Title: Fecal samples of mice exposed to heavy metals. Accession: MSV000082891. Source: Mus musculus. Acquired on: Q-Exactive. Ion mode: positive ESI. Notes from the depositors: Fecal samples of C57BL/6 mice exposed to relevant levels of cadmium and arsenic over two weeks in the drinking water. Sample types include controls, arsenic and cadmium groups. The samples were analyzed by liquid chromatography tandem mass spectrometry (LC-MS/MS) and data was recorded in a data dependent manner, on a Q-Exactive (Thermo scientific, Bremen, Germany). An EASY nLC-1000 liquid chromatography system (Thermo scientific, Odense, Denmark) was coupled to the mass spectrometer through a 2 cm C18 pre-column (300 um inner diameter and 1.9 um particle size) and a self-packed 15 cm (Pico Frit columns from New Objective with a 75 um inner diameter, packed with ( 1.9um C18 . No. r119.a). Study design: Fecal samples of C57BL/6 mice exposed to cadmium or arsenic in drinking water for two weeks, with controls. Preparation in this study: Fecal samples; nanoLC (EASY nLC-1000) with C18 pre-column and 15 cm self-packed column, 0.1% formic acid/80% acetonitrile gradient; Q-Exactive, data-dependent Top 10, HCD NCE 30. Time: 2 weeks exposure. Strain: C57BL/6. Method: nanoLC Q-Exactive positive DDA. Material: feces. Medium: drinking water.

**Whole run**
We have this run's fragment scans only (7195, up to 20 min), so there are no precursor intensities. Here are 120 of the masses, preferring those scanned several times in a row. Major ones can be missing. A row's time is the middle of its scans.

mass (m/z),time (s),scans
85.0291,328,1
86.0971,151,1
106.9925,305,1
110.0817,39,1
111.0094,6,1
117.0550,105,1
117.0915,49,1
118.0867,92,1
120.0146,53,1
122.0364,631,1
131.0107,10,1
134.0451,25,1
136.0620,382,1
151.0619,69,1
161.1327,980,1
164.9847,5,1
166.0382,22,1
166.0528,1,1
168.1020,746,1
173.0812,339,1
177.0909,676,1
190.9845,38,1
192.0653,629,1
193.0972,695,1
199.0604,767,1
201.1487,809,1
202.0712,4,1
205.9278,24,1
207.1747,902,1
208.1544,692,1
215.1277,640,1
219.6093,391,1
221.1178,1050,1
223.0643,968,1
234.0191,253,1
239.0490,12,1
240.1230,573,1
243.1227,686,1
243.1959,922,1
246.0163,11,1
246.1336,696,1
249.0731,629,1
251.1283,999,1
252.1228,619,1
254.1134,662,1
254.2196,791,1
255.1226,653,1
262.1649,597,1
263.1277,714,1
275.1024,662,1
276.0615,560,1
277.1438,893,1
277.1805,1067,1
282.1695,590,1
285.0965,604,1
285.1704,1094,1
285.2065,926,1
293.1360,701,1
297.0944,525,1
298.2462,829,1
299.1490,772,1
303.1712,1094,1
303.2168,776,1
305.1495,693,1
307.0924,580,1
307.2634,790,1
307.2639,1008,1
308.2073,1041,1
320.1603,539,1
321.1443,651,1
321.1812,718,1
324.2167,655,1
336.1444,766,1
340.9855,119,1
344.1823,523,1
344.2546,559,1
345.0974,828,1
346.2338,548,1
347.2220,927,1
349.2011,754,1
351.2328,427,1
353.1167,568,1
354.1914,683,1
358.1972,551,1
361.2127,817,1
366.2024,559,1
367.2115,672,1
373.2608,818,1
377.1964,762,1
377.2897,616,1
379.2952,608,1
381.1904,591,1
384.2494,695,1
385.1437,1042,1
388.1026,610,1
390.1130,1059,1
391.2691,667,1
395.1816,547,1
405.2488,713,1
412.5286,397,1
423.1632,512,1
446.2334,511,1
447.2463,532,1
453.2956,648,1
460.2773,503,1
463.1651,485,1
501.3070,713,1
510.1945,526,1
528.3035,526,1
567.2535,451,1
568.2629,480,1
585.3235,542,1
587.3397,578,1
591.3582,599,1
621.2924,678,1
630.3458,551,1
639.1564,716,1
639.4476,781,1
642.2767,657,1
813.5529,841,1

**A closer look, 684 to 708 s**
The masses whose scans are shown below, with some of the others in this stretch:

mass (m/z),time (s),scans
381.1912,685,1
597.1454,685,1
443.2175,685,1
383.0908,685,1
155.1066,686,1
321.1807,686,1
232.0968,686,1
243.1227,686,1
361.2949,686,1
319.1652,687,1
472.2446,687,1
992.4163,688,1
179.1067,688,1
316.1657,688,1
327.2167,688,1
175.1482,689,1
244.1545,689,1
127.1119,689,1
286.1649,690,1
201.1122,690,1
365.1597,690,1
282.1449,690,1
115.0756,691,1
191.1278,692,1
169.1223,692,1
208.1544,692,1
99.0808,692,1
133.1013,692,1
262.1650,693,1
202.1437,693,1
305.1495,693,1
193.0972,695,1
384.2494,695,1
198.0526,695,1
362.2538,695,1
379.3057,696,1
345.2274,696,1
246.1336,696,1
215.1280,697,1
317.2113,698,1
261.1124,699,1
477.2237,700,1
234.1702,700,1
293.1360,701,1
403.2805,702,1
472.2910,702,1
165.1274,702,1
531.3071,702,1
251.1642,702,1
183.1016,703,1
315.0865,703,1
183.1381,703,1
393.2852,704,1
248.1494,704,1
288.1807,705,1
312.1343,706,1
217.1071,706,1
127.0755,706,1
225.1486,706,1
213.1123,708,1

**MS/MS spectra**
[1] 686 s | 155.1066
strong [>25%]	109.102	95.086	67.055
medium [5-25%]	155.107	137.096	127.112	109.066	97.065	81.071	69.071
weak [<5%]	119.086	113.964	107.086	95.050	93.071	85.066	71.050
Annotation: Ion formula C9H15O2+; adduct and structure open. Estimated probability 1.00.
Assigned peaks:
m/z 155.107 precursor
m/z 137.096 C9H13O+
m/z 127.112 C8H15O+
m/z 109.102 C8H13+
m/z 109.066 C7H9O+
m/z 97.065 C6H9O+
m/z 95.086 C7H11+
m/z 95.050 C6H7O+
m/z 93.071 C7H9+
m/z 81.071 C6H9+
m/z 69.071 C5H9+
m/z 67.055 C5H7+

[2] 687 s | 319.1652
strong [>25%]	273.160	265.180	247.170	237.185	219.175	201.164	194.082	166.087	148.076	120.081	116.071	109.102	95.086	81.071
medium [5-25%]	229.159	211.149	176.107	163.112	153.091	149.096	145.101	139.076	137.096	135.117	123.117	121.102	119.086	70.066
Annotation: Likely formula C17H22N2O4 ([M+H]+, ion C17H23N2O4+). Estimated probability 0.81. Likely class: Carboxylic acids and derivatives.
Assigned peaks:
m/z 273.160 C16H21N2O2+
m/z 247.170 C16H23O2+
m/z 229.159 C16H21O+
m/z 219.175 C15H23O+
m/z 211.149 C16H19+
m/z 201.164 C15H21+
m/z 194.082 C10H12NO3+
m/z 176.107 C11H14NO+
m/z 166.087 C9H12NO2+
m/z 163.112 C11H15O+
m/z 153.091 C9H13O2+
m/z 149.096 C10H13O+
m/z 148.076 C9H10NO+
m/z 145.101 C11H13+
m/z 139.076 C8H11O2+
m/z 137.096 C9H13O+
m/z 135.117 C10H15+
m/z 123.117 C9H15+
m/z 121.102 C9H13+
m/z 120.081 C8H10N+
m/z 119.086 C9H11+
m/z 116.071 C5H10NO2+
m/z 109.102 C8H13+
m/z 95.086 C7H11+
m/z 81.071 C6H9+
m/z 70.066 C4H8N+

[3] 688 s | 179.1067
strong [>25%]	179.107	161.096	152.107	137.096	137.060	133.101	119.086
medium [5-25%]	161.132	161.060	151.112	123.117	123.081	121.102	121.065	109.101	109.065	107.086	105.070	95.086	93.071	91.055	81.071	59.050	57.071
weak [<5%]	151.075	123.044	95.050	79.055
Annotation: Ion formula C11H15O2+; adduct and structure open. Estimated probability 1.00. Likely class: Organooxygen compounds.
Assigned peaks:
m/z 179.107 precursor
m/z 161.096 C11H13O+
m/z 151.112 C10H15O+
m/z 151.075 C9H11O2+
m/z 137.096 C9H13O+
m/z 137.060 C8H9O2+
m/z 133.101 C10H13+
m/z 123.117 C9H15+
m/z 123.081 C8H11O+
m/z 123.044 C7H7O2+
m/z 121.102 C9H13+
m/z 121.065 C8H9O+
m/z 119.086 C9H11+
m/z 109.101 C8H13+
m/z 109.065 C7H9O+
m/z 107.086 C8H11+
m/z 105.070 C8H9+
m/z 95.086 C7H11+
m/z 95.050 C6H7O+
m/z 93.071 C7H9+
m/z 91.055 C7H7+
m/z 81.071 C6H9+
m/z 59.050 C3H7O+
m/z 57.071 C4H9+

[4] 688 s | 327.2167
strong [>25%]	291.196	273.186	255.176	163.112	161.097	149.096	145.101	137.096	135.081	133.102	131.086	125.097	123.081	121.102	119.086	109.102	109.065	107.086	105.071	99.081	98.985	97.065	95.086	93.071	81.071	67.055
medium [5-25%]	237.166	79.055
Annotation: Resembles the [M+H-H2O]+ spectrum of FA 18:2;O3 (m/z 311.2217); the precursor differs by +O. That gives C18H31O5+. The scaffold is a hypothesis.
Assigned peaks:
m/z 291.196 C18H27O3+
m/z 273.186 C18H25O2+
m/z 255.176 C18H23O+
m/z 163.112 C11H15O+
m/z 161.097 C11H13O+
m/z 149.096 C10H13O+
m/z 145.101 C11H13+
m/z 137.096 C9H13O+
m/z 135.081 C9H11O+
m/z 133.102 C10H13+
m/z 131.086 C10H11+
m/z 125.097 C8H13O+
m/z 123.081 C8H11O+
m/z 121.102 C9H13+
m/z 119.086 C9H11+
m/z 109.102 C8H13+
m/z 109.065 C7H9O+
m/z 107.086 C8H11+
m/z 105.071 C8H9+
m/z 99.081 C6H11O+
m/z 97.065 C6H9O+
m/z 95.086 C7H11+
m/z 93.071 C7H9+
m/z 81.071 C6H9+
m/z 79.055 C6H7+
m/z 67.055 C5H7+

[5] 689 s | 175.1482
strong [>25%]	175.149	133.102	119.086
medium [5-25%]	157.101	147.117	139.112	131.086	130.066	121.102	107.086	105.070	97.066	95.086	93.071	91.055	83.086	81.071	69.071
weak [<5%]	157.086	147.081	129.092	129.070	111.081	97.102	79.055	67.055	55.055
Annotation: Ion formula C13H19+; adduct and structure open. Estimated probability 1.00.
Assigned peaks:
m/z 175.149 precursor
m/z 147.117 C11H15+
m/z 133.102 C10H13+
m/z 131.086 C10H11+
m/z 121.102 C9H13+
m/z 119.086 C9H11+
m/z 107.086 C8H11+
m/z 105.070 C8H9+
m/z 97.102 C7H13+
m/z 95.086 C7H11+
m/z 93.071 C7H9+
m/z 91.055 C7H7+
m/z 83.086 C6H11+
m/z 81.071 C6H9+
m/z 69.071 C5H9+
m/z 55.055 C4H7+

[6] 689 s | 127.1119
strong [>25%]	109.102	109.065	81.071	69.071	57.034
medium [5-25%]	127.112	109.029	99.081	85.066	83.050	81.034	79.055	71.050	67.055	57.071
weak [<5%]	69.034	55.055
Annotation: Likely formula C8H14O ([M+H]+, ion C8H15O+). Estimated probability 0.95.
Assigned peaks:
m/z 127.112 precursor
m/z 109.102 C8H13+
m/z 99.081 C6H11O+
m/z 85.066 C5H9O+
m/z 83.050 C5H7O+
m/z 81.071 C6H9+
m/z 79.055 C6H7+
m/z 71.050 C4H7O+
m/z 69.071 C5H9+
m/z 67.055 C5H7+
m/z 57.071 C4H9+
m/z 57.034 C3H5O+
m/z 55.055 C4H7+

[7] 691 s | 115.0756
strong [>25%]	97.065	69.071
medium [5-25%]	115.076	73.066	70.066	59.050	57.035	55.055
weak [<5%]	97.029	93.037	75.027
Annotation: Ion formula C6H11O2+; adduct and structure open. Estimated probability 1.00. Likely class: Lactones.
Assigned peaks:
m/z 115.076 precursor
m/z 97.065 C6H9O+
m/z 73.066 C4H9O+
m/z 69.071 C5H9+
m/z 59.050 C3H7O+
m/z 57.035 C3H5O+
m/z 55.055 C4H7+

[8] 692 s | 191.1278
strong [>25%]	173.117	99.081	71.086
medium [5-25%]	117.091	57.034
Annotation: Likely formula C9H18O4 ([M+H]+, ion C9H19O4+). Estimated probability 0.99.
Assigned peaks:
m/z 173.117 C9H17O3+
m/z 117.091 C6H13O2+
m/z 99.081 C6H11O+
m/z 71.086 C5H11+
m/z 57.034 C3H5O+
Candidates for C9H18O4 [M+H]+, with the chance of each:
[(2R)-2,3-dihydroxypropyl] hexanoate, CCCCCC(=O)OCC(O)CO 0.49
something else 0.51

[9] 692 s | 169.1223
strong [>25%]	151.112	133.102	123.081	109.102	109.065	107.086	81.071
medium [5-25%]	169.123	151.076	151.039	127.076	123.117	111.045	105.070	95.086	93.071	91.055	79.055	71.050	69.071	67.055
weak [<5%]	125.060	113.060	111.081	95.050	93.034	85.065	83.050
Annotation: Ion formula C10H17O2+; adduct and structure open. Estimated probability 1.00.
Assigned peaks:
m/z 169.123 precursor
m/z 151.112 C10H15O+
m/z 133.102 C10H13+
m/z 127.076 C7H11O2+
m/z 123.117 C9H15+
m/z 123.081 C8H11O+
m/z 113.060 C6H9O2+
m/z 111.045 C6H7O2+
m/z 109.102 C8H13+
m/z 109.065 C7H9O+
m/z 107.086 C8H11+
m/z 105.070 C8H9+
m/z 95.086 C7H11+
m/z 93.071 C7H9+
m/z 91.055 C7H7+
m/z 81.071 C6H9+
m/z 79.055 C6H7+
m/z 71.050 C4H7O+
m/z 69.071 C5H9+
m/z 67.055 C5H7+

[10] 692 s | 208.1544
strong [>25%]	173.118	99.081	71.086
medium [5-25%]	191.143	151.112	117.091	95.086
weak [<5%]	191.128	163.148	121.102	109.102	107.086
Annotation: Appears at about the same time as scan 8, and the two masses fit one molecule, C9H18O4, as [M+H]+ there and [M+NH4]+ here. Tentatively [(2R)-2,3-dihydroxypropyl] hexanoate, CCCCCC(=O)OCC(O)CO (C9H18O4, [M+NH4]+). Estimated probability 0.53. Likely class: Glycerolipids.
Assigned peaks:
m/z 173.118 C9H17O3+
m/z 117.091 C6H13O2+
m/z 107.086 C8H11+
m/z 99.081 C6H11O+
m/z 95.086 C7H11+
m/z 71.086 C5H11+
Candidates for C9H18O4 [M+NH4]+, with the chance of each:
[(2R)-2,3-dihydroxypropyl] hexanoate, CCCCCC(=O)OCC(O)CO 0.53
something else 0.47

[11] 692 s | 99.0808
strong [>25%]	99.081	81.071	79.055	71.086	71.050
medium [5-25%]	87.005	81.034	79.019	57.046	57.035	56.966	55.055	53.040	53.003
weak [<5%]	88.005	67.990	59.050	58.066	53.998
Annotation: Ion formula C6H11O+; adduct and structure open. Estimated probability 1.00. Likely class: Organooxygen compounds.
Assigned peaks:
m/z 99.081 precursor
m/z 81.071 C6H9+
m/z 71.086 C5H11+
m/z 71.050 C4H7O+
m/z 59.050 C3H7O+
m/z 57.035 C3H5O+
m/z 55.055 C4H7+
m/z 53.040 C4H5+

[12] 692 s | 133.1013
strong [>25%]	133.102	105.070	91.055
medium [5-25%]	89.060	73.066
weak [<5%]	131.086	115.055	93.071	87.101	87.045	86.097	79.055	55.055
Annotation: Ion formula C10H13+; adduct and structure open. Estimated probability 1.00.
Assigned peaks:
m/z 133.102 precursor
m/z 105.070 C8H9+
m/z 91.055 C7H7+
m/z 55.055 C4H7+

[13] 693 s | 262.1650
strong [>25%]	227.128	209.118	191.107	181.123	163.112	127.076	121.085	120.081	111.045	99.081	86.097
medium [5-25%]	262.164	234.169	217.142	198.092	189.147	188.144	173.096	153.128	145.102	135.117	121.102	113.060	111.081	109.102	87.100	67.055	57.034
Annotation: Ion formula C12H24NO5+; adduct and structure open. Estimated probability 1.00.
Assigned peaks:
m/z 262.164 precursor
m/z 227.128 C12H19O4+
m/z 209.118 C12H17O3+
m/z 191.107 C12H15O2+
m/z 181.123 C11H17O2+
m/z 173.096 C12H13O+
m/z 163.112 C11H15O+
m/z 153.128 C10H17O+
m/z 145.102 C11H13+
m/z 135.117 C10H15+
m/z 127.076 C7H11O2+
m/z 121.102 C9H13+
m/z 113.060 C6H9O2+
m/z 111.081 C7H11O+
m/z 111.045 C6H7O2+
m/z 109.102 C8H13+
m/z 99.081 C6H11O+
m/z 67.055 C5H7+
m/z 57.034 C3H5O+

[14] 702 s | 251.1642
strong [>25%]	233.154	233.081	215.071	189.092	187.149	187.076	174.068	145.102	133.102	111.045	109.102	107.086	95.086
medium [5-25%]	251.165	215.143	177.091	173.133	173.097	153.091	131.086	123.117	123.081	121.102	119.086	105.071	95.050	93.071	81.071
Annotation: Likely formula C15H22O3 ([M+H]+, ion C15H23O3+). Estimated probability 0.95.
Assigned peaks:
m/z 251.165 precursor
m/z 233.154 C15H21O2+
m/z 215.143 C15H19O+
m/z 189.092 C12H13O2+
m/z 187.149 C14H19+
m/z 177.091 C11H13O2+
m/z 173.133 C13H17+
m/z 173.097 C12H13O+
m/z 153.091 C9H13O2+
m/z 145.102 C11H13+
m/z 133.102 C10H13+
m/z 131.086 C10H11+
m/z 123.117 C9H15+
m/z 123.081 C8H11O+
m/z 121.102 C9H13+
m/z 119.086 C9H11+
m/z 111.045 C6H7O2+
m/z 109.102 C8H13+
m/z 107.086 C8H11+
m/z 105.071 C8H9+
m/z 95.086 C7H11+
m/z 95.050 C6H7O+
m/z 93.071 C7H9+
m/z 81.071 C6H9+

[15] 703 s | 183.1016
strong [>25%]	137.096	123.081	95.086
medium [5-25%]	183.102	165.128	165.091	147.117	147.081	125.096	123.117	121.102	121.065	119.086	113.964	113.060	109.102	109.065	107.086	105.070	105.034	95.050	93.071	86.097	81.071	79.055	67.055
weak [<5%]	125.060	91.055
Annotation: Mass differences fit H2O to 165.091, CH2O2 to 137.096, C2H4O2 to 123.081, C2H2O3 to 109.102. Low-mass fragments fit 123.117 C9H15+, 121.102 C9H13+, 119.086 C9H11+, 109.102 C8H13+, 107.086 C8H11+, 105.070 C8H9+, 95.086 C7H11+, 93.071 C7H9+, 81.071 C6H9+, 79.055 C6H7+, 67.055 C5H7+. Formula: undetermined. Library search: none.

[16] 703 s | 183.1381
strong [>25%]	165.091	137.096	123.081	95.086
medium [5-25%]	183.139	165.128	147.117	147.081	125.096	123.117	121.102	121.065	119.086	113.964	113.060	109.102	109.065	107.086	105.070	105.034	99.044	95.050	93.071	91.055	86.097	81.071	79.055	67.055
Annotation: Mass differences fit H2O to 165.128, 2 H2O to 147.117, C2H6O to 137.096, C2H4O2 to 123.117. Low-mass fragments fit 123.117 C9H15+, 121.102 C9H13+, 109.102 C8H13+, 107.086 C8H11+, 95.086 C7H11+, 95.050 C6H7O+, 93.071 C7H9+, 81.071 C6H9+, 79.055 C6H7+, 67.055 C5H7+. Formula: undetermined. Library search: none.

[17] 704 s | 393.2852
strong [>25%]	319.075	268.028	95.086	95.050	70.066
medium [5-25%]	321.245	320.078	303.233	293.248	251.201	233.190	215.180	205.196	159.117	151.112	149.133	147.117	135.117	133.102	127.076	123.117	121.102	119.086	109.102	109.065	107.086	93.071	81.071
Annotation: Low-mass fragments fit 159.117 C12H15+, 149.133 C11H17+, 147.117 C11H15+, 135.117 C10H15+, 133.102 C10H13+, 123.117 C9H15+, 121.102 C9H13+, 119.086 C9H11+, 109.102 C8H13+, 107.086 C8H11+, 95.086 C7H11+, 93.071 C7H9+, 81.071 C6H9+, 70.066 C4H8N+. Often a marker: 70.066 (proline immonium); isomers are possible. Formula: undetermined. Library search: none.

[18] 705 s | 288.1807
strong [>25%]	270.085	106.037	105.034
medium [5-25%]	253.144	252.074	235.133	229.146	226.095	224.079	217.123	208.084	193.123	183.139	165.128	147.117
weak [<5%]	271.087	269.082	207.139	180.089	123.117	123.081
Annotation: Ion formula C14H26NO5+; adduct and structure open. A better scan would help confirm this. Some main peaks are unassigned, so the spectrum may be mixed.

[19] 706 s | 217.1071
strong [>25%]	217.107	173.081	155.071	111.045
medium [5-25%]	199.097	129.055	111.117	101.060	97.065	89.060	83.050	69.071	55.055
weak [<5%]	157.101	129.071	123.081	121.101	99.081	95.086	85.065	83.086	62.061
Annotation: Tentatively Lactone G (AA-DEG), O=C1CCCCC(=O)OCCOCCO1 (C10H16O5, [M+H]+). Estimated probability 0.60.
Assigned peaks:
m/z 217.107 precursor
m/z 199.097 C10H15O4+
m/z 173.081 C8H13O4+
m/z 155.071 C8H11O3+
m/z 129.055 C6H9O3+
m/z 123.081 C8H11O+
m/z 111.117 C8H15+
m/z 111.045 C6H7O2+
m/z 101.060 C5H9O2+
m/z 97.065 C6H9O+
m/z 89.060 C4H9O2+
m/z 85.065 C5H9O+
m/z 83.086 C6H11+
m/z 83.050 C5H7O+
m/z 69.071 C5H9+
m/z 55.055 C4H7+
Candidates for C10H16O5 [M+H]+, with the chance of each:
Lactone G (AA-DEG), O=C1CCCCC(=O)OCCOCCO1 0.60
something else 0.40

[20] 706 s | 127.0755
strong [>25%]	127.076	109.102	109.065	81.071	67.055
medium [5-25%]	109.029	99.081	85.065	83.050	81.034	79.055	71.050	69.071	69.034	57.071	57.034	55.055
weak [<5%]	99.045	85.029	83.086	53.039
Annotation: Likely formula C7H10O2 ([M+H]+, ion C7H11O2+). Estimated probability 0.87.
Assigned peaks:
m/z 127.076 precursor
m/z 109.065 C7H9O+
m/z 99.081 C6H11O+
m/z 85.065 C5H9O+
m/z 85.029 C4H5O2+
m/z 83.086 C6H11+
m/z 83.050 C5H7O+
m/z 81.071 C6H9+
m/z 81.034 C5H5O+
m/z 79.055 C6H7+
m/z 71.050 C4H7O+
m/z 69.071 C5H9+
m/z 69.034 C4H5O+
m/z 67.055 C5H7+
m/z 57.071 C4H9+
m/z 57.034 C3H5O+
m/z 55.055 C4H7+

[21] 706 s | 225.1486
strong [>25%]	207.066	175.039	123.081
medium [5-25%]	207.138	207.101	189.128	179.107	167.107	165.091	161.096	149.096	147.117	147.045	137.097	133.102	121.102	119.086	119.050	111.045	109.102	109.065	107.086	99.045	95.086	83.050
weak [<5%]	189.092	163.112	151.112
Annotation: Likely formula C13H20O3 ([M+H]+, ion C13H21O3+). Estimated probability 0.83.
Assigned peaks:
m/z 207.138 C13H19O2+
m/z 189.128 C13H17O+
m/z 179.107 C11H15O2+
m/z 167.107 C10H15O2+
m/z 165.091 C10H13O2+
m/z 163.112 C11H15O+
m/z 161.096 C11H13O+
m/z 151.112 C10H15O+
m/z 149.096 C10H13O+
m/z 147.117 C11H15+
m/z 137.097 C9H13O+
m/z 133.102 C10H13+
m/z 123.081 C8H11O+
m/z 121.102 C9H13+
m/z 119.086 C9H11+
m/z 119.050 C8H7O+
m/z 111.045 C6H7O2+
m/z 109.102 C8H13+
m/z 109.065 C7H9O+
m/z 107.086 C8H11+
m/z 99.045 C5H7O2+
m/z 95.086 C7H11+
m/z 83.050 C5H7O+

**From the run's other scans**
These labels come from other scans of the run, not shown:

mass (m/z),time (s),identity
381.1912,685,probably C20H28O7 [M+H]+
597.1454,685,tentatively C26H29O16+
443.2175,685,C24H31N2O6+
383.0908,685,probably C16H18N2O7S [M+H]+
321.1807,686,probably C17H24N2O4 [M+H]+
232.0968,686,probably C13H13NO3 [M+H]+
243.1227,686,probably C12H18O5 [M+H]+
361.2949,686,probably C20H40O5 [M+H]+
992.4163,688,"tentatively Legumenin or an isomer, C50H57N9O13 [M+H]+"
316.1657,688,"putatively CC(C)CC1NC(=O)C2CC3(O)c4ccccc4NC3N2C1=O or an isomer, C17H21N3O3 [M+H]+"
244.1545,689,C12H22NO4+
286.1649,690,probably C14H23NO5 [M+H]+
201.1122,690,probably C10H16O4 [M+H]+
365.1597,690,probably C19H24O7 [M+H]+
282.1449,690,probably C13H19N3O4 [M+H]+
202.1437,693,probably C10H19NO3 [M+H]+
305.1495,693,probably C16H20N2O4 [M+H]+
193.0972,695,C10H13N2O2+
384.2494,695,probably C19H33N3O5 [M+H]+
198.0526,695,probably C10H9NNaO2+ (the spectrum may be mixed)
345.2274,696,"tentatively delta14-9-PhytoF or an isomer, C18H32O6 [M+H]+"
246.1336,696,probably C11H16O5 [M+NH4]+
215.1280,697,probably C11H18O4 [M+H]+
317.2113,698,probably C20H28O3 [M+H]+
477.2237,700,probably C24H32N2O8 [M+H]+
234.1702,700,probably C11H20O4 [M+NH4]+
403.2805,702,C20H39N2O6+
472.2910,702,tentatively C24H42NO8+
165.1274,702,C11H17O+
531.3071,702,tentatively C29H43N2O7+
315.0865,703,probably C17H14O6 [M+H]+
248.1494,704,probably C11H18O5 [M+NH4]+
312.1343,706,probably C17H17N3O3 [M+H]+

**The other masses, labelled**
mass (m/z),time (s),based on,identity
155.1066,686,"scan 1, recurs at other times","C9H15O2+ (perhaps background, or a peak's tail)"
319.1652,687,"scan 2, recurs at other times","probably C17H22N2O4 [M+H]+ (perhaps background, or a peak's tail)"
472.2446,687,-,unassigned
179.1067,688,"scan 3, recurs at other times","C11H15O2+ (perhaps background, or a peak's tail)"
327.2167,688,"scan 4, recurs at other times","C18H31O5+ (perhaps background, or a peak's tail)"
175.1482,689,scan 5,C13H19+
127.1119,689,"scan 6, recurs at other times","probably C8H14O [M+H]+ (perhaps background, or a peak's tail)"
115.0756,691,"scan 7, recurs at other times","C6H11O2+ (perhaps background, or a peak's tail)"
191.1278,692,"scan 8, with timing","probably [M+H]+ of the molecule that gives 208.1544 (tentatively [(2R)-2,3-dihydroxypropyl] hexanoate)"
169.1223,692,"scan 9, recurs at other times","C10H17O2+ (perhaps background, or a peak's tail)"
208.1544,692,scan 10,"tentatively [(2R)-2,3-dihydroxypropyl] hexanoate, C9H18O4 [M+NH4]+"
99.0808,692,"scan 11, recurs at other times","C6H11O+ (perhaps background, or a peak's tail)"
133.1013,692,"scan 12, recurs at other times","C10H13+ (perhaps background, or a peak's tail)"
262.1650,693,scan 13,C12H24NO5+
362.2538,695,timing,probably [M+NH4]+ of the molecule that gives 345.2274 (tentatively delta14-9-PhytoF or an isomer)
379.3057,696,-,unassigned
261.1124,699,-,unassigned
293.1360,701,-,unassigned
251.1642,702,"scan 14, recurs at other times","probably C15H22O3 [M+H]+ (perhaps background, or a peak's tail)"
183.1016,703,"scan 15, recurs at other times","unassigned (perhaps background, or a peak's tail)"
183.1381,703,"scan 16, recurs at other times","unassigned (perhaps background, or a peak's tail)"
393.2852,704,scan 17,unassigned
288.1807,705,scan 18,probably C14H26NO5+ (the spectrum may be mixed)
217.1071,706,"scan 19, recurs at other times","tentatively Lactone G (AA-DEG), C10H16O5 [M+H]+, usually a lab contaminant (perhaps background, or a peak's tail)"
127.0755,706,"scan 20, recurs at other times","probably C7H10O2 [M+H]+ (perhaps background, or a peak's tail)"
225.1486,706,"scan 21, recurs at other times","probably C13H20O3 [M+H]+ (perhaps background, or a peak's tail)"
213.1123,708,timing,probably [M+H-H2O]+ of the molecule that gives 248.1494 (C11H18O5)

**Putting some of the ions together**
- At 692 s, 2 masses probably come from one molecule, tentatively [(2R)-2,3-dihydroxypropyl] hexanoate (C9H18O4): 208.1544 [M+NH4]+ and 191.1278 [M+H]+.
- At 696 s, 2 masses probably come from one molecule, tentatively delta14-9-PhytoF or an isomer (C18H32O6): 345.2274 [M+H]+ and 362.2538 [M+NH4]+.
- At 704 s, 2 masses probably come from one molecule, C11H18O5: 248.1494 [M+NH4]+ and 213.1123 [M+H-H2O]+.